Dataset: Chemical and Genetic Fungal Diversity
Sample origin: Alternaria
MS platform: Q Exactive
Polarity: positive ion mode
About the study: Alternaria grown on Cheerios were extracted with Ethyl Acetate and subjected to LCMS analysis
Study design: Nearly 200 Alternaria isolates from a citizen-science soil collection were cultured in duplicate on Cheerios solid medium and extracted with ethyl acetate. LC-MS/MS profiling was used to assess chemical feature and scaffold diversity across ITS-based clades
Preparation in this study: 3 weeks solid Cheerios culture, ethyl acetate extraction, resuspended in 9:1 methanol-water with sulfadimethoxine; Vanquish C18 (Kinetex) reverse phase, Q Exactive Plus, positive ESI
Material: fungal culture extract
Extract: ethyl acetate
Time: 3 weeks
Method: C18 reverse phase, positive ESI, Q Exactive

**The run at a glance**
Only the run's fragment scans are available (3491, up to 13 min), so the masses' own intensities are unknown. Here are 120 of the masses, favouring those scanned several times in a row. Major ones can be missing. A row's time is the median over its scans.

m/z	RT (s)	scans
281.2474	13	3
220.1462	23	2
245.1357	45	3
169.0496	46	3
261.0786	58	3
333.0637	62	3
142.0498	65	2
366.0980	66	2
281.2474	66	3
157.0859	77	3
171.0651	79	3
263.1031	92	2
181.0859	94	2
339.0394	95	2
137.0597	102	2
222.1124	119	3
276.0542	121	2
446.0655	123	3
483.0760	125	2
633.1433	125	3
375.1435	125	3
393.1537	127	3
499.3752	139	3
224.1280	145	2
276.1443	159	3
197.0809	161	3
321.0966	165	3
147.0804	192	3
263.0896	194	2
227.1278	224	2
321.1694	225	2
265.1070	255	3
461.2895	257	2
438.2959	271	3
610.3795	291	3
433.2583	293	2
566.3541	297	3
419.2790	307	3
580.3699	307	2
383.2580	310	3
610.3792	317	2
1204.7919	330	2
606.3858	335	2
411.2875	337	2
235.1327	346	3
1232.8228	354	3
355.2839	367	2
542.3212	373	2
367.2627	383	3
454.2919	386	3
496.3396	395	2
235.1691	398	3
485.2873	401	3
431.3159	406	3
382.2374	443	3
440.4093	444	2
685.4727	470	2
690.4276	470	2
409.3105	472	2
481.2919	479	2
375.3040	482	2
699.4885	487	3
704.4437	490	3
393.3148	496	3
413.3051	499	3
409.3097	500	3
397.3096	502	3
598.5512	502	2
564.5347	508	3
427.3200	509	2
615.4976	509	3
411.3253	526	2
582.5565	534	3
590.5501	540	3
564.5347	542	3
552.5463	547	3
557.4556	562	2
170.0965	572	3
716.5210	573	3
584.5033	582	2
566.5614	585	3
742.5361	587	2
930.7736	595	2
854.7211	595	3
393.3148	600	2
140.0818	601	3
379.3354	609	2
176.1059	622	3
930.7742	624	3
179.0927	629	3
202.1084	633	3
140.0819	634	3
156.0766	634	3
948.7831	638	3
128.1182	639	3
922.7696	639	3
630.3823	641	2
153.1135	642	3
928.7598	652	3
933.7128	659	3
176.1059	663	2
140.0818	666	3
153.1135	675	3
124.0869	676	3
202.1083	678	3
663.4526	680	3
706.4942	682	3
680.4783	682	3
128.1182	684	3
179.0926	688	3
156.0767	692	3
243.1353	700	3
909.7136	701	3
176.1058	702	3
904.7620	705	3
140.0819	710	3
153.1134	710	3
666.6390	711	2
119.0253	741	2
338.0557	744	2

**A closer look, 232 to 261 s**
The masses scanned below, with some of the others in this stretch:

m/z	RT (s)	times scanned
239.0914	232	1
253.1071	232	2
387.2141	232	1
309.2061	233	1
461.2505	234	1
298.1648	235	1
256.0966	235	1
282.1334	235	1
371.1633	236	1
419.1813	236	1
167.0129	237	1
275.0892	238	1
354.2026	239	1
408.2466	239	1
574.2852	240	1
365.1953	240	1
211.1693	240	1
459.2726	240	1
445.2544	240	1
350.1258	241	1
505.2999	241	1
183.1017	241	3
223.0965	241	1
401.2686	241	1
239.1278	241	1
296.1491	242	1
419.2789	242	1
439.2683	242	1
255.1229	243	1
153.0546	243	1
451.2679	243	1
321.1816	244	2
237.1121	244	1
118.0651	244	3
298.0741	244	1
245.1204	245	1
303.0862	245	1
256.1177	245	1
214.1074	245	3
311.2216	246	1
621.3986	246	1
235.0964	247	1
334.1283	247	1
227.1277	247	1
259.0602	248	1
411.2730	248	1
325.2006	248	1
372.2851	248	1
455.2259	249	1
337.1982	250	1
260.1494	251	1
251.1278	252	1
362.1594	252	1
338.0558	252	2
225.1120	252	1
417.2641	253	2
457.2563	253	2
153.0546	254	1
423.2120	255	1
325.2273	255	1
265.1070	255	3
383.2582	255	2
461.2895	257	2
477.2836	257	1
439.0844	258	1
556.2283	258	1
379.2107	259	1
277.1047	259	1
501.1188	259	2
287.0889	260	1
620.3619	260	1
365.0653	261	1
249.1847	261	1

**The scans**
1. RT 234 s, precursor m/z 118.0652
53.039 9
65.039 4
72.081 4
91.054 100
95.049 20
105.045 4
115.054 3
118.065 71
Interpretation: The ion is C8H8N+.
Assigned peaks:
118.065 = precursor
91.054 = C7H7+ (loss of HCN)
65.039 = C5H5+ (loss of C3H3N)
53.039 = C4H5+ (loss of C4H3N)

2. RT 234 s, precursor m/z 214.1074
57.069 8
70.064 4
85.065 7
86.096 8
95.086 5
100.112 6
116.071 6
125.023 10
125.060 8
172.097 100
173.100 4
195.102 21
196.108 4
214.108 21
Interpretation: The ion is C10H16NO4+.
Assigned peaks:
214.108 = precursor
172.097 = C8H14NO3+ (loss of C2H2O)
125.060 = C7H9O2+ (loss of C3H7NO2)
125.023 = C6H5O3+ (loss of C4H11NO)
116.071 = C5H10NO2+ (loss of C5H6O2)
100.112 = C6H14N+
95.086 = C7H11+
86.096 = C5H12N+
85.065 = C5H9O+
70.064 = C4H8N+
57.069 = C4H9+

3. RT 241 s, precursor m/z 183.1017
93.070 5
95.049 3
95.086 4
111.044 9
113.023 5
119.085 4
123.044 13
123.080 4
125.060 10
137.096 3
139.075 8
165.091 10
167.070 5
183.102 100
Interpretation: The ion is C10H15O3+.
Assigned peaks:
183.102 = precursor
167.070 = C9H11O3+ (loss of CH4)
165.091 = C10H13O2+ (loss of H2O)
139.075 = C8H11O2+ (loss of C2H4O)
137.096 = C9H13O+ (loss of CH2O2)
125.060 = C7H9O2+ (loss of C3H6O)
123.080 = C8H11O+ (loss of C2H4O2)
123.044 = C7H7O2+ (loss of C3H8O)
119.085 = C9H11+ (loss of CH2O2 + H2O)
113.023 = C5H5O3+ (loss of C5H10)
111.044 = C6H7O2+ (loss of C4H8O)
95.086 = C7H11+ (loss of C3H4O3)
95.049 = C6H7O+ (loss of C4H8O2)
93.070 = C7H9+ (loss of C3H6O3)

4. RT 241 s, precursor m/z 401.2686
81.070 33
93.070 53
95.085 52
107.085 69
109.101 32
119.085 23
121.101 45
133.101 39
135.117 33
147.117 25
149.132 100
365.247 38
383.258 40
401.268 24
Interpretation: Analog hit: terpestacin | CC1=CCC2(C)C(=O)C(O)=C(C(C)CO)C2CC=C(C)C(O)CCC(C)=CCC1 | [M+H-H2O]+ | delta +15.9949 | +O. That gives C25H37O4+. The formula is firmer than the structure.
Assigned peaks:
401.268 = precursor
383.258 = C25H35O3+ (loss of H2O)
365.247 = C25H33O2+ (loss of 2 H2O)
149.132 = C11H17+
147.117 = C11H15+
135.117 = C10H15+
133.101 = C10H13+
121.101 = C9H13+
119.085 = C9H11+
109.101 = C8H13+
107.085 = C8H11+
95.085 = C7H11+
93.070 = C7H9+
81.070 = C6H9+

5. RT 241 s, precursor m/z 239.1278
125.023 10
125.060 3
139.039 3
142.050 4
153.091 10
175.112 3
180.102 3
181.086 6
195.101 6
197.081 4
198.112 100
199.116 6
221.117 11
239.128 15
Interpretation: Ion C13H19O4+, likely [M+H]+ of C13H18O4; structure open. Much of the strong signal is not assigned to this ion.

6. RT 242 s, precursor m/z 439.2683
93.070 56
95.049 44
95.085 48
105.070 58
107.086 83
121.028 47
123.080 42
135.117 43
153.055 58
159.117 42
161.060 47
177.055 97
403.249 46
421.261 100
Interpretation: Neutral losses: 2 H2O to 403.249. By mass alone: 159.117 C12H15+, 153.055 C8H9O3+, 135.117 C10H15+, 123.080 C8H11O+, 107.086 C8H11+, 105.070 C8H9+, 95.085 C7H11+, 95.049 C6H7O+, 93.070 C7H9+.

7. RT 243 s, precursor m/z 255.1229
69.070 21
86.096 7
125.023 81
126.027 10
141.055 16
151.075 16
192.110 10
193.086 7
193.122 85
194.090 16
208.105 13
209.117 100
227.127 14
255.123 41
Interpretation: Ion C13H19O5+, likely [M+H]+ of C13H18O5; structure open.
Assigned peaks:
255.123 = precursor
227.127 = C12H19O4+ (loss of CO)
209.117 = C12H17O3+ (loss of CH2O2)
193.122 = C12H17O2+ (loss of CH2O3)
193.086 = C11H13O3+ (loss of C2H6O2)
151.075 = C9H11O2+
141.055 = C7H9O3+
125.023 = C6H5O3+
69.070 = C5H9+

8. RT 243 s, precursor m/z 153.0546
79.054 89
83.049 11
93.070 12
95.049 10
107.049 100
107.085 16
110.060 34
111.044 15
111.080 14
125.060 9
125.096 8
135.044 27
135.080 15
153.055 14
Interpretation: The ion is C8H9O3+.
Assigned peaks:
153.055 = precursor
135.044 = C8H7O2+ (loss of H2O)
125.060 = C7H9O2+ (loss of CO)
111.044 = C6H7O2+ (loss of C2H2O)
107.049 = C7H7O+ (loss of CH2O2)
95.049 = C6H7O+ (loss of C2H2O2)
83.049 = C5H7O+ (loss of C3H2O2)
79.054 = C6H7+ (loss of C2H2O3)

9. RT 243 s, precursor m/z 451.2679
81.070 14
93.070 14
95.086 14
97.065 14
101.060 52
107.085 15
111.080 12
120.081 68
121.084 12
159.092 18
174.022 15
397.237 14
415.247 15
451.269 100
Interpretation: Neutral losses: 2 H2O to 415.247, 3 H2O to 397.237. By mass alone: 159.092 C10H11N2+, 120.081 C8H10N+, 111.080 C7H11O+, 107.085 C8H11+, 101.060 C5H9O2+, 97.065 C6H9O+, 95.086 C7H11+, 93.070 C7H9+, 81.070 C6H9+. Commonly read as 159.092 (tryptophan immonium), 120.081 (phenylalanine immonium), though other structures fit.

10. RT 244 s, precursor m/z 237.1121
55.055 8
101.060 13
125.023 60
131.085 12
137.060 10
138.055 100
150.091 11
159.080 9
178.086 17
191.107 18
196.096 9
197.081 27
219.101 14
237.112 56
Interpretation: Elutes with scan 7, and the two masses fit one molecule, C13H18O5, as [M+H]+ there and [M+H-H2O]+ here. The ion is then C13H17O4+.
Possible structures for C13H16O4 [M+H]+ (probability):
0.07 6-[(3E,5E)-2-hydroxyhepta-3,5-dienyl]-4-methoxypyran-2-one, CC=CC=CC(O)Cc1cc(OC)cc(=O)o1
0.05 CC=CC=CC(O)Cc1cc(O)c(C)c(=O)o1
0.04 Xylariaopyrone G, CCC1CCC=C(c2cc(OC)cc(=O)o2)O1
0.84 not listed
Assigned peaks:
237.112 = precursor
219.101 = C13H15O3+ (loss of H2O)
197.081 = C10H13O4+ (loss of C3H4)
191.107 = C12H15O2+ (loss of CH2O2)
159.080 = C11H11O+ (loss of C2H6O3)
137.060 = C8H9O2+
131.085 = C10H11+
125.023 = C6H5O3+
101.060 = C5H9O2+
55.055 = C4H7+

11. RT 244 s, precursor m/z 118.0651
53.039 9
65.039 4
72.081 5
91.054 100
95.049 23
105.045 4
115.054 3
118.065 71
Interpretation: The ion is C8H8N+.
Assigned peaks:
91.054 = C7H7+ (loss of HCN)
53.039 = C4H5+ (loss of C4H3N)

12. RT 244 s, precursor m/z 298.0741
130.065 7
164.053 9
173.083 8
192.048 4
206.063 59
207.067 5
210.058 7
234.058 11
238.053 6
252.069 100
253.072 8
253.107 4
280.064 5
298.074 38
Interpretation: Ion C13H16NO5S+, likely [M+H]+ of C13H15NO5S; structure open.
Assigned peaks:
298.074 = precursor
280.064 = C13H14NO4S+ (loss of H2O)
252.069 = C12H14NO3S+ (loss of CH2O2)
238.053 = C11H12NO3S+ (loss of C2H4O2)
234.058 = C12H12NO2S+ (loss of CH2O2 + H2O)
210.058 = C10H12NO2S+ (loss of C3H4O3)
206.063 = C11H12NOS+ (loss of C2H4O4)
192.048 = C10H10NOS+
164.053 = C9H10NS+
130.065 = C9H8N+

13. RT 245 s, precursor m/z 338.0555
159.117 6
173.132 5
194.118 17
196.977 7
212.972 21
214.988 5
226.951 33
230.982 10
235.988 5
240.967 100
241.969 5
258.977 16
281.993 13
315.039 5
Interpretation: Likely inorganic or metal-containing ion. This scan alone may not settle the call.

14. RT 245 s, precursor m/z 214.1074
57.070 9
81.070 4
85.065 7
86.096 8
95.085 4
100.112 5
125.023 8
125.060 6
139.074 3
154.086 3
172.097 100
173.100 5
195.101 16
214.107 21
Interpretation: The ion is C10H16NO4+.
Assigned peaks:
214.107 = precursor
172.097 = C8H14NO3+ (loss of C2H2O)
125.060 = C7H9O2+ (loss of C3H7NO2)
125.023 = C6H5O3+ (loss of C4H11NO)
100.112 = C6H14N+
86.096 = C5H12N+
85.065 = C5H9O+
57.070 = C4H9+

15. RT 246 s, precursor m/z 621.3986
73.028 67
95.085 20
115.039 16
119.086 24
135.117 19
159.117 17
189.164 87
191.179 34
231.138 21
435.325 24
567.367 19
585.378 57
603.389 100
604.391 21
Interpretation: The ion is C35H57O9+.
Assigned peaks:
603.389 = C35H55O8+ (loss of H2O)
585.378 = C35H53O7+ (loss of 2 H2O)
567.367 = C35H51O6+ (loss of 3 H2O)
231.138 = C15H19O2+
191.179 = C14H23+
189.164 = C14H21+
159.117 = C12H15+
135.117 = C10H15+
119.086 = C9H11+
115.039 = C5H7O3+
95.085 = C7H11+
73.028 = C3H5O2+

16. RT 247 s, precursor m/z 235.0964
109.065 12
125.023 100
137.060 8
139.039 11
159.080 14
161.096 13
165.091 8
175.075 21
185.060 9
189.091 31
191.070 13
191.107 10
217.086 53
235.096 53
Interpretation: The ion is C13H15O4+.
Assigned peaks:
235.096 = precursor
217.086 = C13H13O3+ (loss of H2O)
191.107 = C12H15O2+ (loss of CO2)
191.070 = C11H11O3+ (loss of C2H4O)
189.091 = C12H13O2+ (loss of CH2O2)
185.060 = C12H9O2+
175.075 = C11H11O2+ (loss of C2H4O2)
165.091 = C10H13O2+ (loss of C3H2O2)
161.096 = C11H13O+ (loss of C2H2O3)
159.080 = C11H11O+ (loss of C2H4O3)
139.039 = C7H7O3+ (loss of C6H8O)
137.060 = C8H9O2+ (loss of C5H6O2)
125.023 = C6H5O3+
109.065 = C7H9O+

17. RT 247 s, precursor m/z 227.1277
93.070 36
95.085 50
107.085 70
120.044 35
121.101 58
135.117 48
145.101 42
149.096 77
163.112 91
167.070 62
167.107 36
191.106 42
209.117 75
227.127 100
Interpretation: The ion is best explained as C12H19O4+.
Assigned peaks:
227.127 = precursor
209.117 = C12H17O3+ (loss of H2O)
191.106 = C12H15O2+ (loss of 2 H2O)
167.107 = C10H15O2+ (loss of C2H4O2)
167.070 = C9H11O3+ (loss of C3H8O)
163.112 = C11H15O+ (loss of CH2O2 + H2O)
149.096 = C10H13O+ (loss of C2H6O3)
145.101 = C11H13+
135.117 = C10H15+ (loss of C2H4O4)
121.101 = C9H13+
107.085 = C8H11+
95.085 = C7H11+
93.070 = C7H9+

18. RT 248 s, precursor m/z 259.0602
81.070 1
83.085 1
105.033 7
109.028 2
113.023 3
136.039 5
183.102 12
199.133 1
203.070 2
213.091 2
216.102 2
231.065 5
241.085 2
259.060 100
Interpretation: Best ion formula, uncertain: C14H11O5+.

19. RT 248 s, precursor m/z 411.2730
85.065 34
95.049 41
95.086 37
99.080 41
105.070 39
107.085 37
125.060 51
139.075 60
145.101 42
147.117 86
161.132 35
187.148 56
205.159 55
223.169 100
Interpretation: By mass alone: 161.132 C12H17+, 147.117 C11H15+, 145.101 C11H13+, 125.060 C7H9O2+, 107.085 C8H11+, 105.070 C8H9+, 99.080 C6H11O+, 95.086 C7H11+, 95.049 C6H7O+, 85.065 C5H9O+.

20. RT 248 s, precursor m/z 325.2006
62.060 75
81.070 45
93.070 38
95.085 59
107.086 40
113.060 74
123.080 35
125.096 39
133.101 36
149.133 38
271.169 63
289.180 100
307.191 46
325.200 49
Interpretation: Neutral losses: H2O to 307.191, 2 H2O to 289.180, 3 H2O to 271.169. By mass alone: 149.133 C11H17+, 133.101 C10H13+, 125.096 C8H13O+, 123.080 C8H11O+, 113.060 C6H9O2+, 107.086 C8H11+, 95.085 C7H11+, 93.070 C7H9+, 81.070 C6H9+, 62.060 C2H8NO+.

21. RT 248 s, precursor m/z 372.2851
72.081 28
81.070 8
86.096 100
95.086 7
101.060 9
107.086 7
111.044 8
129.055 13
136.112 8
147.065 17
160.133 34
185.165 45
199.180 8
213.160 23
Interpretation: Ion C19H38N3O4+, likely [M+H]+ of C19H37N3O4; structure open. Likely class: Polypeptides.
Assigned peaks:
213.160 = C11H21N2O2+
199.180 = C11H23N2O+
185.165 = C10H21N2O+
160.133 = C8H18NO2+
147.065 = C6H11O4+
136.112 = C9H14N+
129.055 = C6H9O3+
111.044 = C6H7O2+
107.086 = C8H11+
101.060 = C5H9O2+
95.086 = C7H11+
86.096 = C5H12N+
81.070 = C6H9+
72.081 = C4H10N+

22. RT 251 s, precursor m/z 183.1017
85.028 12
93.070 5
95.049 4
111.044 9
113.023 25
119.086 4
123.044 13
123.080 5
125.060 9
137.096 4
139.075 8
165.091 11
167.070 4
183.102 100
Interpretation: The ion is C10H15O3+.
Assigned peaks:
183.102 = precursor
167.070 = C9H11O3+ (loss of CH4)
165.091 = C10H13O2+ (loss of H2O)
139.075 = C8H11O2+ (loss of C2H4O)
137.096 = C9H13O+ (loss of CH2O2)
125.060 = C7H9O2+ (loss of C3H6O)
123.080 = C8H11O+ (loss of C2H4O2)
123.044 = C7H7O2+ (loss of C3H8O)
119.086 = C9H11+ (loss of CH2O2 + H2O)
113.023 = C5H5O3+ (loss of C5H10)
111.044 = C6H7O2+ (loss of C4H8O)
95.049 = C6H7O+ (loss of C4H8O2)
93.070 = C7H9+ (loss of C3H6O3)
85.028 = C4H5O2+ (loss of C6H10O)

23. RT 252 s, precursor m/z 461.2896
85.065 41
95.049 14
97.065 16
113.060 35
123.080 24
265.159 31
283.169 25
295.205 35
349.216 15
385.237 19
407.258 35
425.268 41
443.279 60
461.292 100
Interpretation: The ion is C27H41O6+.
Assigned peaks:
461.292 = precursor
443.279 = C27H39O5+ (loss of H2O)
425.268 = C27H37O4+ (loss of 2 H2O)
407.258 = C27H35O3+ (loss of 3 H2O)
385.237 = C24H33O4+ (loss of C3H8O2)
349.216 = C24H29O2+
295.205 = C21H27O+
283.169 = C19H23O2+
123.080 = C8H11O+
113.060 = C6H9O2+
97.065 = C6H9O+
95.049 = C6H7O+
85.065 = C5H9O+

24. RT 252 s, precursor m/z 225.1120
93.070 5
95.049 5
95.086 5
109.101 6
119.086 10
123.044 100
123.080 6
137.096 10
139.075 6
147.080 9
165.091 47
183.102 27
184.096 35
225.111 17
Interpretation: Ion C12H17O4+, likely [M+H]+ of C12H16O4; structure open.
Assigned peaks:
225.111 = precursor
183.102 = C10H15O3+ (loss of C2H2O)
165.091 = C10H13O2+ (loss of C2H4O2)
147.080 = C10H11O+ (loss of C2H6O3)
139.075 = C8H11O2+ (loss of C4H6O2)
137.096 = C9H13O+ (loss of C3H4O3)
123.080 = C8H11O+
123.044 = C7H7O2+
119.086 = C9H11+
109.101 = C8H13+
95.086 = C7H11+
95.049 = C6H7O+
93.070 = C7H9+

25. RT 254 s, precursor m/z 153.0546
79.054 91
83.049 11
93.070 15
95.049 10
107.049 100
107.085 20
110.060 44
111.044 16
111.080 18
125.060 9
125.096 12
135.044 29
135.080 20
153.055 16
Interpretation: Ion C8H9O3+, likely [M+H]+ of C8H8O3; structure open.
Possible structures for C8H8O3 [M+H]+ (probability):
0.06 6,8a-dihydro-4aH-pyrano[3,2-b]pyran-2-one, O=C1C=CC2OCC=CC2O1
0.06 CC1OC1C=C1C=CC(=O)O1 (in silico)
0.03 5-[(E)-4-hydroxybut-2-enylidene]furan-2-one, O=C1C=CC(=CC=CCO)O1
0.85 not listed
Assigned peaks:
153.055 = precursor
135.044 = C8H7O2+ (loss of H2O)
125.060 = C7H9O2+ (loss of CO)
111.044 = C6H7O2+ (loss of C2H2O)
107.049 = C7H7O+ (loss of CH2O2)
95.049 = C6H7O+ (loss of C2H2O2)
83.049 = C5H7O+ (loss of C3H2O2)
79.054 = C6H7+ (loss of C2H2O3)

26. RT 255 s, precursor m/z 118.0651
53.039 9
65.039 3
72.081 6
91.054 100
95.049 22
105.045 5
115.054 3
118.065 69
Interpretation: The ion is C8H8N+.
Assigned peaks:
118.065 = precursor
91.054 = C7H7+ (loss of HCN)
53.039 = C4H5+ (loss of C4H3N)

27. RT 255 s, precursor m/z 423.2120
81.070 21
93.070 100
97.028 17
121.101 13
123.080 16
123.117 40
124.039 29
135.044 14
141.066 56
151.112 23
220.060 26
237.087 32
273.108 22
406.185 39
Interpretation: The ion is C21H31N2O7+.
Assigned peaks:
406.185 = C21H28NO7+ (loss of NH3)
273.108 = C11H17N2O6+
237.087 = C11H13N2O4+
220.060 = C11H10NO4+
151.112 = C10H15O+
141.066 = C6H9N2O2+
135.044 = C8H7O2+
124.039 = C6H6NO2+
123.117 = C9H15+
123.080 = C8H11O+
121.101 = C9H13+
97.028 = C5H5O2+
93.070 = C7H9+
81.070 = C6H9+

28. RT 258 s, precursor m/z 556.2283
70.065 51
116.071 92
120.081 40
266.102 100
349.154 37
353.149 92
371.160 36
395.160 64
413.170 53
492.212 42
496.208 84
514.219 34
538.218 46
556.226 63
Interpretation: Ion C28H34N3O9+, likely [M+H]+ of C28H33N3O9; structure open. Likely class: Carboxylic acids and derivatives.
Assigned peaks:
556.226 = precursor
538.218 = C28H32N3O8+ (loss of H2O)
514.219 = C26H32N3O8+ (loss of C2H2O)
496.208 = C26H30N3O7+ (loss of C2H4O2)
492.212 = C27H30N3O6+ (loss of CH2O2 + H2O)
413.170 = C22H25N2O6+
395.160 = C22H23N2O5+
371.160 = C20H23N2O5+
353.149 = C20H21N2O4+
349.154 = C21H21N2O3+
266.102 = C13H16NO5+
120.081 = C8H10N+
116.071 = C5H10NO2+
70.065 = C4H8N+

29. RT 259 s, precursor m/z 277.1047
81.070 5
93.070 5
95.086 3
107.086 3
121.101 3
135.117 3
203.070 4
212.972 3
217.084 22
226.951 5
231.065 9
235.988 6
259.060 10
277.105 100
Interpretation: The ion is C13H18NaO5+. Another ion of the same compound would help confirm this.
Assigned peaks:
277.105 = precursor
217.084 = C11H14NaO3+ (loss of C2H4O2)
203.070 = C12H11O3+
135.117 = C10H15+
121.101 = C9H13+
107.086 = C8H11+
95.086 = C7H11+
93.070 = C7H9+
81.070 = C6H9+

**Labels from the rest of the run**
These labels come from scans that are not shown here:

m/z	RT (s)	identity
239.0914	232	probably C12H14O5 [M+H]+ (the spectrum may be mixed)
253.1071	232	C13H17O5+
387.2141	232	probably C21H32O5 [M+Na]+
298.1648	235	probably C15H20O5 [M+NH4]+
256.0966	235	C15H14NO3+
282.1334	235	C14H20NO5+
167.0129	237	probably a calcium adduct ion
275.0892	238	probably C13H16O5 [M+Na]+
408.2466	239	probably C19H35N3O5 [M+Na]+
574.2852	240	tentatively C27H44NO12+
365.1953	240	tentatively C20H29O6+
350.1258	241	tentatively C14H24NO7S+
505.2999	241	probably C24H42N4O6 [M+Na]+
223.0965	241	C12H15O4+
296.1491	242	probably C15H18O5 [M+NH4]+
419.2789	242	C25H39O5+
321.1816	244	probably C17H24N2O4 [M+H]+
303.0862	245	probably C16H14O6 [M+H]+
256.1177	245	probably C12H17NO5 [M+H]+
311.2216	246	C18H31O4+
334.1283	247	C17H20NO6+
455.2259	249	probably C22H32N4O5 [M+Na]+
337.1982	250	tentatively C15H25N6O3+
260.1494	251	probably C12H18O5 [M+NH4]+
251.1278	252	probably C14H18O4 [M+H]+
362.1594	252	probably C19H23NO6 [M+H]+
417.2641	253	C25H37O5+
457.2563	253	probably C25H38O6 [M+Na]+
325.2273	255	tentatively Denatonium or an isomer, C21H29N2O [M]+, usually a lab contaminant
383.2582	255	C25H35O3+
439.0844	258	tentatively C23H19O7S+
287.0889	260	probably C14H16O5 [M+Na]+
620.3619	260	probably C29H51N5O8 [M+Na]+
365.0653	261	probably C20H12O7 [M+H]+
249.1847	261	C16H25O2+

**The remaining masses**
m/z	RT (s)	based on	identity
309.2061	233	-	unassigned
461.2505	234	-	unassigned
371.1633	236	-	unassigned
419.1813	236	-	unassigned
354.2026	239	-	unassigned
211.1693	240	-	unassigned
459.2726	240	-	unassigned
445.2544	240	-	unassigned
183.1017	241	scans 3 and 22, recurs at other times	C10H15O3+ (perhaps background, or a peak's tail)
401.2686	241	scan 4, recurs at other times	C25H37O4+ (perhaps background, or a peak's tail)
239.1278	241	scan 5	probably C13H18O4 [M+H]+ (the spectrum may be mixed)
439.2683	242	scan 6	unassigned
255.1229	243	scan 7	probably C13H18O5 [M+H]+
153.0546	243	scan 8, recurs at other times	C8H9O3+ (perhaps background, or a peak's tail)
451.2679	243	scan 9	unassigned
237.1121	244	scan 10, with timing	probably [M+H-H2O]+ of the molecule that gives 255.1229 (C13H18O5)
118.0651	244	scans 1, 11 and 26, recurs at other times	C8H8N+ (perhaps background, or a peak's tail)
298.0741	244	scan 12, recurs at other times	probably C13H15NO5S [M+H]+ (perhaps background, or a peak's tail)
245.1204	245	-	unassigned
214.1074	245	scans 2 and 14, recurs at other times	C10H16NO4+ (perhaps background, or a peak's tail)
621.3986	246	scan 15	C35H57O9+
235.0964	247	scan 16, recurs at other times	C13H15O4+ (perhaps background, or a peak's tail)
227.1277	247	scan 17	C12H19O4+
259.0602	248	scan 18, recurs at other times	tentatively C14H11O5+ (perhaps background, or a peak's tail)
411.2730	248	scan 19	unassigned
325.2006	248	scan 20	unassigned
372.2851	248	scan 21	probably C19H37N3O4 [M+H]+
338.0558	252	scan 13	probably an inorganic or metal-containing ion
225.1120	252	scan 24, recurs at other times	probably C12H16O4 [M+H]+ (perhaps background, or a peak's tail)
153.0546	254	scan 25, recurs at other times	probably C8H8O3 [M+H]+ (perhaps background, or a peak's tail)
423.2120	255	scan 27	C21H31N2O7+
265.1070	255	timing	probably [M+H]+ of the molecule that gives 287.0889 (C14H16O5)
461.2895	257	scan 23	C27H41O6+
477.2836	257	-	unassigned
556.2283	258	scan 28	probably C28H33N3O9 [M+H]+
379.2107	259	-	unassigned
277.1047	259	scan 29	probably C13H18NaO5+
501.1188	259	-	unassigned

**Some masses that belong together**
- At 243 s, 2 masses probably come from one molecule, C13H18O5: 255.1229 [M+H]+ and 237.1121 [M+H-H2O]+.
- At 260 s, 2 masses probably come from one molecule, C14H16O5: 287.0889 [M+Na]+ and 265.1070 [M+H]+.